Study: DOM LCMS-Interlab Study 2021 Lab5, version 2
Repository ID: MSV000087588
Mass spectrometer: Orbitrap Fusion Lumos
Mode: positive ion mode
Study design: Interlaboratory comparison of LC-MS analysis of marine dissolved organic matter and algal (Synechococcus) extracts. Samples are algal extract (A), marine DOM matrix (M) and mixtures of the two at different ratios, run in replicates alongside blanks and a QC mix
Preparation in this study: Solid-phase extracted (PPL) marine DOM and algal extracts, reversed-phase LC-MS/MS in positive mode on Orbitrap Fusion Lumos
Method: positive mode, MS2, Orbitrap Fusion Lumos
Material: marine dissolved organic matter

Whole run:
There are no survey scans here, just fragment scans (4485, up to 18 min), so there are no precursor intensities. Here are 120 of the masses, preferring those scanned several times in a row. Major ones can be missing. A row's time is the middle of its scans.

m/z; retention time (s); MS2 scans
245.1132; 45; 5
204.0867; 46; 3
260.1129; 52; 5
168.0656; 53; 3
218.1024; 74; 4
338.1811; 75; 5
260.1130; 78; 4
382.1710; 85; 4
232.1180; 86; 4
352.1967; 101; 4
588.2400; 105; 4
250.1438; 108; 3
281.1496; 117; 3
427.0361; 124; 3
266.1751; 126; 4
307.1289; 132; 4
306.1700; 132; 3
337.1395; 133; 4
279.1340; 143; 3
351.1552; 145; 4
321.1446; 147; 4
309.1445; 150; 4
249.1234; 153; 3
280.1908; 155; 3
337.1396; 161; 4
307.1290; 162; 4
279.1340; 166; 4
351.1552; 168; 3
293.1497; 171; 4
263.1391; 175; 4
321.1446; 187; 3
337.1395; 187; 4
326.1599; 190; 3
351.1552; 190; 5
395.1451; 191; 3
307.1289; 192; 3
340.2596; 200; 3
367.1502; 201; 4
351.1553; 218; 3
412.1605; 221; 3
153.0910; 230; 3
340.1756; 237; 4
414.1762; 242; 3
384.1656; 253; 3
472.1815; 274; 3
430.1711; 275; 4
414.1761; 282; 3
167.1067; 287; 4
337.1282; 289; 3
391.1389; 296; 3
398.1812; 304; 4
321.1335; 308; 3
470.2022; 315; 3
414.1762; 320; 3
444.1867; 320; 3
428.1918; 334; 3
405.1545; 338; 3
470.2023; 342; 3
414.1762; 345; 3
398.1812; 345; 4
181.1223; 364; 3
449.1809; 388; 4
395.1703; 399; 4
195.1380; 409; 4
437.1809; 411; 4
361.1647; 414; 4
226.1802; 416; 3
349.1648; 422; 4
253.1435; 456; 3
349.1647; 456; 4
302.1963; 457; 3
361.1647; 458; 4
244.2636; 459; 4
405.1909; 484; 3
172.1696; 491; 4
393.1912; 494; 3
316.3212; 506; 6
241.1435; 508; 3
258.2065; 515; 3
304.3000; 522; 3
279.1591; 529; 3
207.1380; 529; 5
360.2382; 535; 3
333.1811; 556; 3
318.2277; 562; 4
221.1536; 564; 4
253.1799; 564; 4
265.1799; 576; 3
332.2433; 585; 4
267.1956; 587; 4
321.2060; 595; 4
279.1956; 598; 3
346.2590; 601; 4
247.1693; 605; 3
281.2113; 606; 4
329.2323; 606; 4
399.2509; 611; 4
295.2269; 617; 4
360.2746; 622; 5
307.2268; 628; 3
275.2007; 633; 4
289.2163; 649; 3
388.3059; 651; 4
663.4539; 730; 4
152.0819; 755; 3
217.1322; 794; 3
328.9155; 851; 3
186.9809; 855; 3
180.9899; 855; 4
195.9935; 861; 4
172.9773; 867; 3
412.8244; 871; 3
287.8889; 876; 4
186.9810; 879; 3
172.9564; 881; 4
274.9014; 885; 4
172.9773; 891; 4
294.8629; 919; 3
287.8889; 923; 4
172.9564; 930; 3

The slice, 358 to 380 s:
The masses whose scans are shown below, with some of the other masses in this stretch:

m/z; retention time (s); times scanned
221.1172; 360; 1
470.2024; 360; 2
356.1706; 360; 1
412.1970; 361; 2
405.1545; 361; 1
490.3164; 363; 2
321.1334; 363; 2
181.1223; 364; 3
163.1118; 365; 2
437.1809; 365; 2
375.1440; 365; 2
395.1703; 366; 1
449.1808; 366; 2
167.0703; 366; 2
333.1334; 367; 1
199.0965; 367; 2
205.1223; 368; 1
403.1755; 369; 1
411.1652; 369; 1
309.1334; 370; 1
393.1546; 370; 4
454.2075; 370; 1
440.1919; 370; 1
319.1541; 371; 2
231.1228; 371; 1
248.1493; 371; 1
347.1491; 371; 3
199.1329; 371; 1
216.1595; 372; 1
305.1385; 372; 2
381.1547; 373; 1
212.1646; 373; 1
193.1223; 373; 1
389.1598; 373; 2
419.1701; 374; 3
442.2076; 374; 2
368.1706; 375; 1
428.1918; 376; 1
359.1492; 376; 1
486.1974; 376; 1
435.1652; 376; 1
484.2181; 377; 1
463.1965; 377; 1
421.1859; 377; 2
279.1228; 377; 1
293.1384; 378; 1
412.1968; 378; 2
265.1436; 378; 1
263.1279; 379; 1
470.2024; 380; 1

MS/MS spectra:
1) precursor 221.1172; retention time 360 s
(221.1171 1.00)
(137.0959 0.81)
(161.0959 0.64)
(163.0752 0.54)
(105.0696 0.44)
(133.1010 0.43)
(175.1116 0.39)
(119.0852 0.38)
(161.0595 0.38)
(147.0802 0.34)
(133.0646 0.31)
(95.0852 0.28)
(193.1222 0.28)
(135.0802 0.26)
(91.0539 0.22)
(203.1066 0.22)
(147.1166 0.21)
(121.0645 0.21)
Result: Ion formula C13H17O3+; adduct and structure open.
Peak assignments:
- 221.1171: C13H17O3+ precursor
- 203.1066: C13H15O2+ (H2O lost)
- 193.1222: C12H17O2+ (CO lost)
- 175.1116: C12H15O+ (CH2O2 lost)
- 163.0752: C10H11O2+ (C3H6O lost)
- 161.0959: C11H13O+ (C2H4O2 lost)
- 161.0595: C10H9O2+ (C3H8O lost)
- 147.1166: C11H15+ (C2H2O3 lost)
- 147.0802: C10H11O+ (C3H6O2 lost)
- 137.0959: C9H13O+ (C4H4O2 lost)
- 135.0802: C9H11O+ (C4H6O2 lost)
- 133.1010: C10H13+ (C3H4O3 lost)
- 133.0646: C9H9O+ (C4H8O2 lost)
- 121.0645: C8H9O+
- 119.0852: C9H11+
- 105.0696: C8H9+
- 95.0852: C7H11+
- 91.0539: C7H7+

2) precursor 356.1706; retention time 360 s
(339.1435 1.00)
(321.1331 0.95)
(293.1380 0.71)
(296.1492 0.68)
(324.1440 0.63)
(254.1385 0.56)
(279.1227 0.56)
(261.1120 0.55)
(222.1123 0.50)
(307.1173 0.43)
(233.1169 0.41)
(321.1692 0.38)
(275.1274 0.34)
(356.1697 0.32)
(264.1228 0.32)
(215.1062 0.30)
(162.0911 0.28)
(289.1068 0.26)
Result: Ion formula C17H26NO7+; adduct and structure open.
Peak assignments:
- 356.1697: C17H26NO7+ precursor
- 339.1435: C17H23O7+ (NH3 lost)
- 324.1440: C16H22NO6+ (CH4O lost)
- 321.1331: C17H21O6+ (H2O + NH3 lost)
- 307.1173: C16H19O6+
- 296.1492: C15H22NO5+ (C2H4O2 lost)
- 293.1380: C16H21O5+ (CH5NO2 lost)
- 289.1068: C16H17O5+
- 279.1227: C15H19O5+ (C2H7NO2 lost)
- 275.1274: C16H19O4+
- 264.1228: C14H18NO4+ (C3H8O3 lost)
- 261.1120: C15H17O4+
- 254.1385: C13H20NO4+
- 233.1169: C14H17O3+
- 222.1123: C12H16NO3+
- 215.1062: C14H15O2+
- 162.0911: C10H12NO+

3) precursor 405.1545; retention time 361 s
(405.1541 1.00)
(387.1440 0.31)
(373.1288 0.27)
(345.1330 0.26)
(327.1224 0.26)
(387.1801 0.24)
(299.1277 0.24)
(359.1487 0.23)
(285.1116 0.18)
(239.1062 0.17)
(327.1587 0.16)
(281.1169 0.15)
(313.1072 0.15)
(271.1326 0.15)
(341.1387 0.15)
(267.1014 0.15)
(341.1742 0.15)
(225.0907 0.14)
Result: Ion formula C21H25O8+; adduct and structure open.
Peak assignments:
- 405.1541: C21H25O8+ precursor
- 387.1440: C21H23O7+ (H2O lost)
- 359.1487: C20H23O6+ (CH2O2 lost)
- 345.1330: C19H21O6+ (C2H4O2 lost)
- 341.1387: C20H21O5+ (CH2O2 + H2O lost)
- 327.1587: C20H23O4+ (CH2O4 lost)
- 327.1224: C19H19O5+ (C2H6O3 lost)
- 313.1072: C18H17O5+ (C3H8O3 lost)
- 299.1277: C18H19O4+
- 285.1116: C17H17O4+
- 281.1169: C18H17O3+
- 271.1326: C17H19O3+
- 267.1014: C17H15O3+
- 239.1062: C16H15O2+
- 225.0907: C15H13O2+

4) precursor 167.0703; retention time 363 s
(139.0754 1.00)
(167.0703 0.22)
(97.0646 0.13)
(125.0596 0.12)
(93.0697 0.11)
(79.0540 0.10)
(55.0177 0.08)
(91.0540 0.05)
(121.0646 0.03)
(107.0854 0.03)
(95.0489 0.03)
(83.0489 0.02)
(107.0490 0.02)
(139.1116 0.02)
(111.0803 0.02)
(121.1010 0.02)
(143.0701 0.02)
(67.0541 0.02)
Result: Ion formula C9H11O3+; adduct and structure open.
Peak assignments:
- 167.0703: C9H11O3+ precursor
- 139.0754: C8H11O2+ (CO lost)
- 125.0596: C7H9O2+ (C2H2O lost)
- 97.0646: C6H9O+ (C3H2O2 lost)
- 93.0697: C7H9+ (C2H2O3 lost)
- 91.0540: C7H7+ (C2H4O3 lost)
- 79.0540: C6H7+ (C3H4O3 lost)
- 55.0177: C3H3O+

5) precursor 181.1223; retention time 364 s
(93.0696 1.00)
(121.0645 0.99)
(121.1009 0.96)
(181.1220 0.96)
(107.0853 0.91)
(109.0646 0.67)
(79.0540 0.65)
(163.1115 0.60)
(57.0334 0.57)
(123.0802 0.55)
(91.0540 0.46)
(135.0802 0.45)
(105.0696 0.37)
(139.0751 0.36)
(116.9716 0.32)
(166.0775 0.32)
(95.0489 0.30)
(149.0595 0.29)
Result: Ion formula C11H17O2+; adduct and structure open.
Peak assignments:
- 181.1220: C11H17O2+ precursor
- 163.1115: C11H15O+ (H2O lost)
- 139.0751: C8H11O2+ (C3H6 lost)
- 135.0802: C9H11O+ (C2H6O lost)
- 123.0802: C8H11O+ (C3H6O lost)
- 121.1009: C9H13+ (C2H4O2 lost)
- 121.0645: C8H9O+ (C3H8O lost)
- 109.0646: C7H9O+ (C4H8O lost)
- 107.0853: C8H11+ (C3H6O2 lost)
- 105.0696: C8H9+ (C3H8O2 lost)
- 95.0489: C6H7O+ (C5H10O lost)
- 93.0696: C7H9+ (C4H8O2 lost)
- 91.0540: C7H7+ (C4H10O2 lost)
- 79.0540: C6H7+
- 57.0334: C3H5O+

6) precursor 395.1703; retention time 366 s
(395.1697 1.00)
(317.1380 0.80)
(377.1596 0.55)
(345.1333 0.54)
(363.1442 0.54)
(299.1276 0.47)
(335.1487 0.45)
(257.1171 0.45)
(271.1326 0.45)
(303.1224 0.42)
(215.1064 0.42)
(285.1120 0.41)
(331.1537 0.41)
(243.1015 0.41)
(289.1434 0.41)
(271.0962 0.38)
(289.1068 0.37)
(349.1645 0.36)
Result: Ion formula C20H27O8+; adduct and structure open.
Peak assignments:
- 395.1697: C20H27O8+ precursor
- 377.1596: C20H25O7+ (H2O lost)
- 363.1442: C19H23O7+ (CH4O lost)
- 349.1645: C19H25O6+ (CH2O2 lost)
- 345.1333: C19H21O6+
- 335.1487: C18H23O6+ (C2H4O2 lost)
- 331.1537: C19H23O5+ (CH2O2 + H2O lost)
- 317.1380: C18H21O5+ (C2H6O3 lost)
- 303.1224: C17H19O5+ (C3H8O3 lost)
- 299.1276: C18H19O4+
- 289.1434: C17H21O4+
- 289.1068: C16H17O5+
- 285.1120: C17H17O4+
- 271.1326: C17H19O3+
- 257.1171: C16H17O3+
- 243.1015: C15H15O3+
- 215.1064: C14H15O2+

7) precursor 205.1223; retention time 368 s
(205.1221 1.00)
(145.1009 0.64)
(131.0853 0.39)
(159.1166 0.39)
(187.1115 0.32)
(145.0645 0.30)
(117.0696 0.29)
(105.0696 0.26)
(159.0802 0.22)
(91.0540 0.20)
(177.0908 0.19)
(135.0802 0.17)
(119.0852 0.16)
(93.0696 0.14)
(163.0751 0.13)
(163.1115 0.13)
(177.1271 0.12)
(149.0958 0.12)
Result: Ion formula C13H17O2+; adduct and structure open.
Peak assignments:
- 205.1221: C13H17O2+ precursor
- 187.1115: C13H15O+ (H2O lost)
- 177.1271: C12H17O+ (CO lost)
- 177.0908: C11H13O2+ (C2H4 lost)
- 163.1115: C11H15O+ (C2H2O lost)
- 163.0751: C10H11O2+ (C3H6 lost)
- 159.1166: C12H15+ (CH2O2 lost)
- 159.0802: C11H11O+ (C2H6O lost)
- 149.0958: C10H13O+ (C3H4O lost)
- 145.1009: C11H13+ (C2H4O2 lost)
- 145.0645: C10H9O+ (C3H8O lost)
- 135.0802: C9H11O+ (C4H6O lost)
- 131.0853: C10H11+ (C3H6O2 lost)
- 119.0852: C9H11+ (C4H6O2 lost)
- 117.0696: C9H9+ (C4H8O2 lost)
- 105.0696: C8H9+
- 93.0696: C7H9+
- 91.0540: C7H7+

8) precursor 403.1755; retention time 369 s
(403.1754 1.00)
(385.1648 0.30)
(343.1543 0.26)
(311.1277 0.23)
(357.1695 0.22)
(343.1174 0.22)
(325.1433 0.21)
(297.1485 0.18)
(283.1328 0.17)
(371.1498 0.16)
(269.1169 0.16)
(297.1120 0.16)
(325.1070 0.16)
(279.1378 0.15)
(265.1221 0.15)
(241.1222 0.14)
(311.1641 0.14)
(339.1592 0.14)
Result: Ion formula C22H27O7+; adduct and structure open.
Peak assignments:
- 403.1754: C22H27O7+ precursor
- 385.1648: C22H25O6+ (H2O lost)
- 357.1695: C21H25O5+ (CH2O2 lost)
- 343.1543: C20H23O5+ (C2H4O2 lost)
- 343.1174: C19H19O6+ (C3H8O lost)
- 339.1592: C21H23O4+ (CH2O2 + H2O lost)
- 325.1433: C20H21O4+ (C2H6O3 lost)
- 325.1070: C19H17O5+
- 311.1641: C20H23O3+ (C2H4O4 lost)
- 311.1277: C19H19O4+ (C3H8O3 lost)
- 297.1485: C19H21O3+
- 297.1120: C18H17O4+
- 283.1328: C18H19O3+
- 279.1378: C19H19O2+
- 269.1169: C17H17O3+
- 265.1221: C18H17O2+
- 241.1222: C16H17O2+

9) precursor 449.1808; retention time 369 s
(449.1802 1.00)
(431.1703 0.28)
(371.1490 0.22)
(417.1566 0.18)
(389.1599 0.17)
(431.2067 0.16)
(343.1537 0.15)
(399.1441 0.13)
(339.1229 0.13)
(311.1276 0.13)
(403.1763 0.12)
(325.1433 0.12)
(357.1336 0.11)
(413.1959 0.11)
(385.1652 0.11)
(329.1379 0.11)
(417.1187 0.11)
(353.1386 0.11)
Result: Ion formula C23H29O9+; adduct and structure open.
Peak assignments:
- 449.1802: C23H29O9+ precursor
- 431.1703: C23H27O8+ (H2O lost)
- 399.1441: C22H23O7+
- 389.1599: C21H25O7+ (C2H4O2 lost)
- 371.1490: C21H23O6+ (C2H6O3 lost)
- 357.1336: C20H21O6+ (C3H8O3 lost)
- 353.1386: C21H21O5+
- 343.1537: C20H23O5+
- 339.1229: C20H19O5+
- 329.1379: C19H21O5+
- 325.1433: C20H21O4+
- 311.1276: C19H19O4+

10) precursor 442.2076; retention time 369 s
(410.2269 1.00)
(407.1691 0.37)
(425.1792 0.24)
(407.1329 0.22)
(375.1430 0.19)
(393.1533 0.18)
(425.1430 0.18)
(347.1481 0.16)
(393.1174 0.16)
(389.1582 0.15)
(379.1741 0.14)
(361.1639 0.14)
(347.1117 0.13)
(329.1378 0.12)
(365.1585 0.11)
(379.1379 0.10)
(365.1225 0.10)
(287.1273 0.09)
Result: C21H32NO9+; most likely C21H28O9 as [M+NH4]+. No structure assigned.
Peak assignments:
- 425.1792: C21H29O9+ (NH3 lost)
- 407.1691: C21H27O8+ (H2O + NH3 lost)
- 393.1533: C20H25O8+
- 389.1582: C21H25O7+ (2 H2O + NH3 lost)
- 379.1741: C20H27O7+ (CH5NO2 lost)
- 379.1379: C19H23O8+
- 375.1430: C20H23O7+
- 365.1585: C19H25O7+ (C2H7NO2 lost)
- 365.1225: C18H21O8+
- 361.1639: C20H25O6+
- 347.1481: C19H23O6+
- 347.1117: C18H19O7+
- 329.1378: C19H21O5+

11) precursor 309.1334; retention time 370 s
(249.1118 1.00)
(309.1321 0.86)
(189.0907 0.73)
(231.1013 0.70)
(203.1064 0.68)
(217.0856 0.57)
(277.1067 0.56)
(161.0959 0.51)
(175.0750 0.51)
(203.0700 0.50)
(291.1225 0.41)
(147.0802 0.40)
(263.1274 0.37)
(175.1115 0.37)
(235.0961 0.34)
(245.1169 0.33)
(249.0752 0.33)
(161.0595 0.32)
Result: C16H21O6+; most likely C16H20O6 as [M+H]+. No structure assigned.
Peak assignments:
- 309.1321: C16H21O6+ precursor
- 291.1225: C16H19O5+ (H2O lost)
- 277.1067: C15H17O5+ (CH4O lost)
- 263.1274: C15H19O4+ (CH2O2 lost)
- 249.1118: C14H17O4+ (C2H4O2 lost)
- 249.0752: C13H13O5+ (C3H8O lost)
- 245.1169: C15H17O3+ (CH2O2 + H2O lost)
- 235.0961: C13H15O4+ (C3H6O2 lost)
- 231.1013: C14H15O3+ (C2H6O3 lost)
- 217.0856: C13H13O3+ (C3H8O3 lost)
- 203.1064: C13H15O2+
- 203.0700: C12H11O3+
- 189.0907: C12H13O2+
- 175.1115: C12H15O+
- 175.0750: C11H11O2+
- 161.0959: C11H13O+
- 161.0595: C10H9O2+
- 147.0802: C10H11O+

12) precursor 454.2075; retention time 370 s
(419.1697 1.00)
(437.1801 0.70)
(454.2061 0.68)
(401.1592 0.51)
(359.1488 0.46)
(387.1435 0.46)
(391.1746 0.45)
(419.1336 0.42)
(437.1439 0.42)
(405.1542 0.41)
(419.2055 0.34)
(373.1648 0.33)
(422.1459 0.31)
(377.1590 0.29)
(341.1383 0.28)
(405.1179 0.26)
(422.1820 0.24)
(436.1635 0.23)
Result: C22H32NO9+; most likely C22H28O9 as [M+NH4]+. No structure assigned.
Peak assignments:
- 454.2061: C22H32NO9+ precursor
- 437.1801: C22H29O9+ (NH3 lost)
- 419.1697: C22H27O8+ (H2O + NH3 lost)
- 405.1542: C21H25O8+
- 401.1592: C22H25O7+ (2 H2O + NH3 lost)
- 391.1746: C21H27O7+ (CH5NO2 lost)
- 387.1435: C21H23O7+
- 377.1590: C20H25O7+ (C2H7NO2 lost)
- 373.1648: C21H25O6+
- 359.1488: C20H23O6+
- 341.1383: C20H21O5+

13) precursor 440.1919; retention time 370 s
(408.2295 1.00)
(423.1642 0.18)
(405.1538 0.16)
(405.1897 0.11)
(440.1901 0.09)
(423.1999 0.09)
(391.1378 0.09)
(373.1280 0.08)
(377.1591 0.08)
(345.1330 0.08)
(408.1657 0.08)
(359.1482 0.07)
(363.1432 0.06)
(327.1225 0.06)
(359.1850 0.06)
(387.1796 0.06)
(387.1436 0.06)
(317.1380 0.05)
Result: C21H30NO9+; most likely C21H26O9 as [M+NH4]+. No structure assigned. Some main peaks are unassigned, so the spectrum may be mixed.

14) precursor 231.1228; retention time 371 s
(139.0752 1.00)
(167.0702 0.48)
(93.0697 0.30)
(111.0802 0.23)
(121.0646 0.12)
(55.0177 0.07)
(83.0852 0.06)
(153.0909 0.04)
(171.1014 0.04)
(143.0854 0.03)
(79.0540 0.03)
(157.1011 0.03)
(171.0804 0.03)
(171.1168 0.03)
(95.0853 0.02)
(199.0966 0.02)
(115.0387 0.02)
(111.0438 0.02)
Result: C11H19O5+; most likely C11H18O5 as [M+H]+. No structure assigned.
Chance of each structure for C11H18O5 [M+H]+:
- dimethyl 4-oxononanedioate, COC(=O)CCCCC(=O)CCC(=O)OC (18%)
- other (82%)
Peak assignments:
- 167.0702: C9H11O3+
- 153.0909: C9H13O2+ (C2H6O3 lost)
- 139.0752: C8H11O2+ (C3H8O3 lost)
- 121.0646: C8H9O+
- 111.0802: C7H11O+
- 93.0697: C7H9+
- 83.0852: C6H11+
- 55.0177: C3H3O+

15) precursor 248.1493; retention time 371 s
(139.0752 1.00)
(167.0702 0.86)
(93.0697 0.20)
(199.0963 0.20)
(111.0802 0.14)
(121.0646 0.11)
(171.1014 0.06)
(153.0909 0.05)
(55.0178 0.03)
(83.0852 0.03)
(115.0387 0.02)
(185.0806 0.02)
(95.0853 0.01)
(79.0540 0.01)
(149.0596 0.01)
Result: Comes out with scan 14, and the two masses fit one molecule, C11H18O5, as [M+H]+ there and [M+NH4]+ here. So this ion is probably C11H22NO5+.
Peak assignments:
- 199.0963: C10H15O4+
- 171.1014: C9H15O3+ (C2H7NO2 lost)
- 167.0702: C9H11O3+
- 153.0909: C9H13O2+
- 139.0752: C8H11O2+
- 121.0646: C8H9O+
- 111.0802: C7H11O+
- 93.0697: C7H9+

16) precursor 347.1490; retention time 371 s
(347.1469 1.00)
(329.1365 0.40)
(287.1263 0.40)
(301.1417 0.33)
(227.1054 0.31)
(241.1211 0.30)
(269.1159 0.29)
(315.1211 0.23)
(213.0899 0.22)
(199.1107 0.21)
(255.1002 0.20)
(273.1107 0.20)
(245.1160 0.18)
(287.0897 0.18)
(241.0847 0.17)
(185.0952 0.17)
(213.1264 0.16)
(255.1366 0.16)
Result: C19H23O6+; most likely C19H22O6 as [M+H]+. No structure assigned.
Peak assignments:
- 347.1469: C19H23O6+ precursor
- 287.1263: C17H19O4+ (C2H4O2 lost)
- 273.1107: C16H17O4+ (C3H6O2 lost)
- 269.1159: C17H17O3+ (C2H6O3 lost)
- 255.1366: C17H19O2+ (C2H4O4 lost)
- 255.1002: C16H15O3+ (C3H8O3 lost)
- 245.1160: C15H17O3+
- 241.1211: C16H17O2+
- 241.0847: C15H13O3+
- 227.1054: C15H15O2+
- 213.1264: C15H17O+
- 213.0899: C14H13O2+
- 199.1107: C14H15O+
- 185.0952: C13H13O+

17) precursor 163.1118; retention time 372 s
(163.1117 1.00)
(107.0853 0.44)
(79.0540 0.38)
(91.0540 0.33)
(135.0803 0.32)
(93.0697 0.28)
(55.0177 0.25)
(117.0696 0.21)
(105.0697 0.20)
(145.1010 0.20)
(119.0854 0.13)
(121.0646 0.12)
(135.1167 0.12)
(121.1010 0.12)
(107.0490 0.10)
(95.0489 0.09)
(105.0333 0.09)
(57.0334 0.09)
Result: Ion formula C11H15O+; adduct and structure open.
Peak assignments:
- 163.1117: C11H15O+ precursor
- 145.1010: C11H13+ (H2O lost)
- 135.1167: C10H15+ (CO lost)
- 135.0803: C9H11O+ (C2H4 lost)
- 121.1010: C9H13+ (C2H2O lost)
- 121.0646: C8H9O+ (C3H6 lost)
- 119.0854: C9H11+ (C2H4O lost)
- 117.0696: C9H9+ (C2H6O lost)
- 107.0853: C8H11+ (C3H4O lost)
- 107.0490: C7H7O+ (C4H8 lost)
- 105.0697: C8H9+ (C3H6O lost)
- 105.0333: C7H5O+ (C4H10 lost)
- 95.0489: C6H7O+ (C5H8 lost)
- 93.0697: C7H9+ (C4H6O lost)
- 91.0540: C7H7+ (C4H8O lost)
- 79.0540: C6H7+ (C5H8O lost)
- 57.0334: C3H5O+
- 55.0177: C3H3O+

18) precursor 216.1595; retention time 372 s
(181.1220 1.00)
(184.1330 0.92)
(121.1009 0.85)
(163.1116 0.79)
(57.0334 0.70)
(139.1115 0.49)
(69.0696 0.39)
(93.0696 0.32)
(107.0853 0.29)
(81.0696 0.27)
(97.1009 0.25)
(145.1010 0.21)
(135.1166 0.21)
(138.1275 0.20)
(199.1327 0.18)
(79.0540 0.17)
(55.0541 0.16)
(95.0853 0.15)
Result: Ion formula C11H22NO3+; adduct and structure open.
Peak assignments:
- 199.1327: C11H19O3+ (NH3 lost)
- 184.1330: C10H18NO2+ (CH4O lost)
- 181.1220: C11H17O2+ (H2O + NH3 lost)
- 163.1116: C11H15O+ (2 H2O + NH3 lost)
- 145.1010: C11H13+
- 139.1115: C9H15O+ (C2H7NO2 lost)
- 135.1166: C10H15+
- 121.1009: C9H13+
- 107.0853: C8H11+
- 97.1009: C7H13+
- 95.0853: C7H11+
- 93.0696: C7H9+
- 81.0696: C6H9+
- 79.0540: C6H7+
- 69.0696: C5H9+
- 57.0334: C3H5O+
- 55.0541: C4H7+

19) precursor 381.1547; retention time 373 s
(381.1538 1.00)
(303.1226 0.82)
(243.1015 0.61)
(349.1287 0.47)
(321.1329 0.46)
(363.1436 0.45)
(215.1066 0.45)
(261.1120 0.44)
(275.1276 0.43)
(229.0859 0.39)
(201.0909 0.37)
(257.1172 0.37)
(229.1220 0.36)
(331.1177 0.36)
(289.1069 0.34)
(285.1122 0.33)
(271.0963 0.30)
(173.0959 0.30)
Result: C19H25O8+; most likely C19H24O8 as [M+H]+. No structure assigned.
Peak assignments:
- 381.1538: C19H25O8+ precursor
- 363.1436: C19H23O7+ (H2O lost)
- 349.1287: C18H21O7+ (CH4O lost)
- 331.1177: C18H19O6+
- 321.1329: C17H21O6+ (C2H4O2 lost)
- 303.1226: C17H19O5+ (C2H6O3 lost)
- 289.1069: C16H17O5+ (C3H8O3 lost)
- 285.1122: C17H17O4+
- 275.1276: C16H19O4+
- 271.0963: C16H15O4+
- 261.1120: C15H17O4+
- 257.1172: C16H17O3+
- 243.1015: C15H15O3+
- 229.1220: C15H17O2+
- 229.0859: C14H13O3+
- 215.1066: C14H15O2+
- 201.0909: C13H13O2+
- 173.0959: C12H13O+

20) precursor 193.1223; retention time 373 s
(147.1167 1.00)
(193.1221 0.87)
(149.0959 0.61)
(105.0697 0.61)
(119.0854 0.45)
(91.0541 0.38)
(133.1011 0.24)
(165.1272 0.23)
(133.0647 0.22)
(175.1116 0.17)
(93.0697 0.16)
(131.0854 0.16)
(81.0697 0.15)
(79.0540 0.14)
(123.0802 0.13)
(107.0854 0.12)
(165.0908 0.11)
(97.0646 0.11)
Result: Ion formula C12H17O2+; adduct and structure open.
Peak assignments:
- 193.1221: C12H17O2+ precursor
- 175.1116: C12H15O+ (H2O lost)
- 165.1272: C11H17O+ (CO lost)
- 165.0908: C10H13O2+ (C2H4 lost)
- 149.0959: C10H13O+ (C2H4O lost)
- 147.1167: C11H15+ (CH2O2 lost)
- 133.1011: C10H13+ (C2H4O2 lost)
- 133.0647: C9H9O+ (C3H8O lost)
- 131.0854: C10H11+ (C2H6O2 lost)
- 123.0802: C8H11O+ (C4H6O lost)
- 119.0854: C9H11+ (C3H6O2 lost)
- 107.0854: C8H11+ (C4H6O2 lost)
- 105.0697: C8H9+ (C4H8O2 lost)
- 97.0646: C6H9O+ (C6H8O lost)
- 93.0697: C7H9+
- 91.0541: C7H7+
- 81.0697: C6H9+
- 79.0540: C6H7+

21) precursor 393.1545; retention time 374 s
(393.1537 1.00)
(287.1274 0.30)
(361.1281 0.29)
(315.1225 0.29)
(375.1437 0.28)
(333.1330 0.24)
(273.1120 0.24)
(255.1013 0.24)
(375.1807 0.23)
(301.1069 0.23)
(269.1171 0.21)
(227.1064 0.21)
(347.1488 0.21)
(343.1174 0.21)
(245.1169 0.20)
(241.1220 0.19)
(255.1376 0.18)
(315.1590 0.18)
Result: Ion formula C20H25O8+; adduct and structure open.
Peak assignments:
- 393.1537: C20H25O8+ precursor
- 375.1437: C20H23O7+ (H2O lost)
- 361.1281: C19H21O7+ (CH4O lost)
- 347.1488: C19H23O6+ (CH2O2 lost)
- 343.1174: C19H19O6+
- 333.1330: C18H21O6+ (C2H4O2 lost)
- 315.1590: C19H23O4+ (CH2O4 lost)
- 315.1225: C18H19O5+ (C2H6O3 lost)
- 301.1069: C17H17O5+ (C3H8O3 lost)
- 287.1274: C17H19O4+
- 273.1120: C16H17O4+
- 269.1171: C17H17O3+
- 255.1376: C17H19O2+
- 255.1013: C16H15O3+
- 245.1169: C15H17O3+
- 241.1220: C16H17O2+
- 227.1064: C15H15O2+

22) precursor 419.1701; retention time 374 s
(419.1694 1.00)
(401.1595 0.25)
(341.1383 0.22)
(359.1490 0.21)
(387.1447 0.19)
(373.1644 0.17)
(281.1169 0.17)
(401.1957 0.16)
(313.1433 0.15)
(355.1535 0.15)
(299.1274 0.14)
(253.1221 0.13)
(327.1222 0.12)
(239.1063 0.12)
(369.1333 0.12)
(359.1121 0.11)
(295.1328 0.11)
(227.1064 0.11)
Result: Elutes with scan 12, and together they fit one molecule, C22H28O9, as [M+NH4]+ there and [M+H-H2O]+ here. That would make the ion C22H27O8+.
Peak assignments:
- 419.1694: C22H27O8+ precursor
- 401.1595: C22H25O7+ (H2O lost)
- 373.1644: C21H25O6+ (CH2O2 lost)
- 369.1333: C21H21O6+
- 359.1490: C20H23O6+ (C2H4O2 lost)
- 359.1121: C19H19O7+ (C3H8O lost)
- 355.1535: C21H23O5+ (CH2O2 + H2O lost)
- 341.1383: C20H21O5+ (C2H6O3 lost)
- 327.1222: C19H19O5+ (C3H8O3 lost)
- 313.1433: C19H21O4+
- 299.1274: C18H19O4+
- 295.1328: C19H19O3+
- 281.1169: C18H17O3+
- 253.1221: C17H17O2+
- 239.1063: C16H15O2+
- 227.1064: C15H15O2+

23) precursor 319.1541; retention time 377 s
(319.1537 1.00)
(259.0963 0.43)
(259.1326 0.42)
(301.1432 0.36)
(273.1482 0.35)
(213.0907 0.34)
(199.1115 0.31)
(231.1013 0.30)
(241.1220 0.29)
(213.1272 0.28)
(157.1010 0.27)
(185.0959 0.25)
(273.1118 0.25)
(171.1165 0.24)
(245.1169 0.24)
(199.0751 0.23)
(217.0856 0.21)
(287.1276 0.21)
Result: Ion formula C18H23O5+; adduct and structure open.
Peak assignments:
- 319.1537: C18H23O5+ precursor
- 301.1432: C18H21O4+ (H2O lost)
- 287.1276: C17H19O4+ (CH4O lost)
- 273.1482: C17H21O3+ (CH2O2 lost)
- 273.1118: C16H17O4+ (C2H6O lost)
- 259.1326: C16H19O3+ (C2H4O2 lost)
- 259.0963: C15H15O4+ (C3H8O lost)
- 245.1169: C15H17O3+ (C3H6O2 lost)
- 241.1220: C16H17O2+ (C2H6O3 lost)
- 231.1013: C14H15O3+ (C4H8O2 lost)
- 217.0856: C13H13O3+
- 213.1272: C15H17O+
- 213.0907: C14H13O2+
- 199.1115: C14H15O+
- 199.0751: C13H11O2+
- 185.0959: C13H13O+
- 171.1165: C13H15+
- 157.1010: C12H13+

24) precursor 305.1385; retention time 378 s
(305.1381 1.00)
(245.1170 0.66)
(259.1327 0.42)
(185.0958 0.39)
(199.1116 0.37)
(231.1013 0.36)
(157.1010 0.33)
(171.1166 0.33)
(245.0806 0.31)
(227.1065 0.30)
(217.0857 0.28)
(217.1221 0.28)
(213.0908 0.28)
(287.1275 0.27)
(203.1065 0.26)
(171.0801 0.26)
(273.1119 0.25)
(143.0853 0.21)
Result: Ion formula C17H21O5+; adduct and structure open.
Peak assignments:
- 305.1381: C17H21O5+ precursor
- 287.1275: C17H19O4+ (H2O lost)
- 273.1119: C16H17O4+ (CH4O lost)
- 259.1327: C16H19O3+ (CH2O2 lost)
- 245.1170: C15H17O3+ (C2H4O2 lost)
- 245.0806: C14H13O4+ (C3H8O lost)
- 231.1013: C14H15O3+ (C3H6O2 lost)
- 227.1065: C15H15O2+ (C2H6O3 lost)
- 217.1221: C14H17O2+ (C3H4O3 lost)
- 217.0857: C13H13O3+ (C4H8O2 lost)
- 213.0908: C14H13O2+ (C3H8O3 lost)
- 203.1065: C13H15O2+
- 199.1116: C14H15O+
- 185.0958: C13H13O+
- 171.1166: C13H15+
- 171.0801: C12H11O+
- 157.1010: C12H13+
- 143.0853: C11H11+

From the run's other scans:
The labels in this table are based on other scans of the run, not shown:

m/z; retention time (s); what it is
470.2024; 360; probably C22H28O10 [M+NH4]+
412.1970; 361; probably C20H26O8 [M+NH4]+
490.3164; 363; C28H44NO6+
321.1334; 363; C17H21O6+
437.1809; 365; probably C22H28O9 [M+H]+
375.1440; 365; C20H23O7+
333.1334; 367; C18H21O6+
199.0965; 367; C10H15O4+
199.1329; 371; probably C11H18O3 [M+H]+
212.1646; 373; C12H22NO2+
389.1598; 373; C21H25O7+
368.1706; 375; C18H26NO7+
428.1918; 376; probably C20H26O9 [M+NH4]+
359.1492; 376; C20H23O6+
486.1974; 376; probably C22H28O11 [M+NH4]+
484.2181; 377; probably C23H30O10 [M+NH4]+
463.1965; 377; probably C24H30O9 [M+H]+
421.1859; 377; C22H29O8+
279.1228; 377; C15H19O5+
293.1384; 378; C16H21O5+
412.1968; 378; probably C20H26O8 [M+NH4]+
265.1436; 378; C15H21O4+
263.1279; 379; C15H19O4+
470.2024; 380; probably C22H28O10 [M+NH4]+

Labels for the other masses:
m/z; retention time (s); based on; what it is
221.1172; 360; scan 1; C13H17O3+
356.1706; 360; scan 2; C17H26NO7+
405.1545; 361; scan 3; C21H25O8+
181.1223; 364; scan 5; C11H17O2+
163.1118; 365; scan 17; C11H15O+
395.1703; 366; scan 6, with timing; probably [M+H]+ of the molecule that gives 412.1970 (C20H26O8)
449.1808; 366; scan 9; C23H29O9+
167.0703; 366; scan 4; C9H11O3+
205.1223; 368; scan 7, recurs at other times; C13H17O2+ (perhaps background, or a peak's tail)
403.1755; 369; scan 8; C22H27O7+
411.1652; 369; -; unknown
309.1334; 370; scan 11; probably C16H20O6 [M+H]+
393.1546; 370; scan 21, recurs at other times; C20H25O8+ (perhaps background, or a peak's tail)
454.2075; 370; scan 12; probably C22H28O9 [M+NH4]+
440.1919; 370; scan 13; probably C21H26O9 [M+NH4]+ (the spectrum may be mixed)
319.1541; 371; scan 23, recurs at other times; C18H23O5+ (perhaps background, or a peak's tail)
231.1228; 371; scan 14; probably C11H18O5 [M+H]+
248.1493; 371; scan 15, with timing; probably [M+NH4]+ of the molecule that gives 231.1228 (C11H18O5)
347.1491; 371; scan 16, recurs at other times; probably C19H22O6 [M+H]+ (perhaps background, or a peak's tail)
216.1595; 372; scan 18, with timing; probably [M+NH4]+ of the molecule that gives 199.1329 (C11H18O3)
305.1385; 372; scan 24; C17H21O5+
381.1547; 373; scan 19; probably C19H24O8 [M+H]+
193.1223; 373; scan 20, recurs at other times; C12H17O2+ (perhaps background, or a peak's tail)
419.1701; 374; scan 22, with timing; probably [M+H-H2O]+ of the molecule that gives 454.2075 (C22H28O9)
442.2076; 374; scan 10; probably C21H28O9 [M+NH4]+
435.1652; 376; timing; probably [M+H-H2O]+ of the molecule that gives 470.2024 (C22H28O10)

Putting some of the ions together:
- At 361 s, 2 masses probably come from one molecule, C20H26O8: 412.1970 [M+NH4]+ and 395.1703 [M+H]+.
- At 370 s, 2 masses probably come from one molecule, C22H28O9: 454.2075 [M+NH4]+ and 419.1701 [M+H-H2O]+.
- At 371 s, 2 masses probably come from one molecule, C11H18O5: 231.1228 [M+H]+ and 248.1493 [M+NH4]+.
- At 371 s, 2 masses probably come from one molecule, C11H18O3: 199.1329 [M+H]+ and 216.1595 [M+NH4]+.
- At 380 s, 2 masses probably come from one molecule, C22H28O10: 470.2024 [M+NH4]+ and 435.1652 [M+H-H2O]+.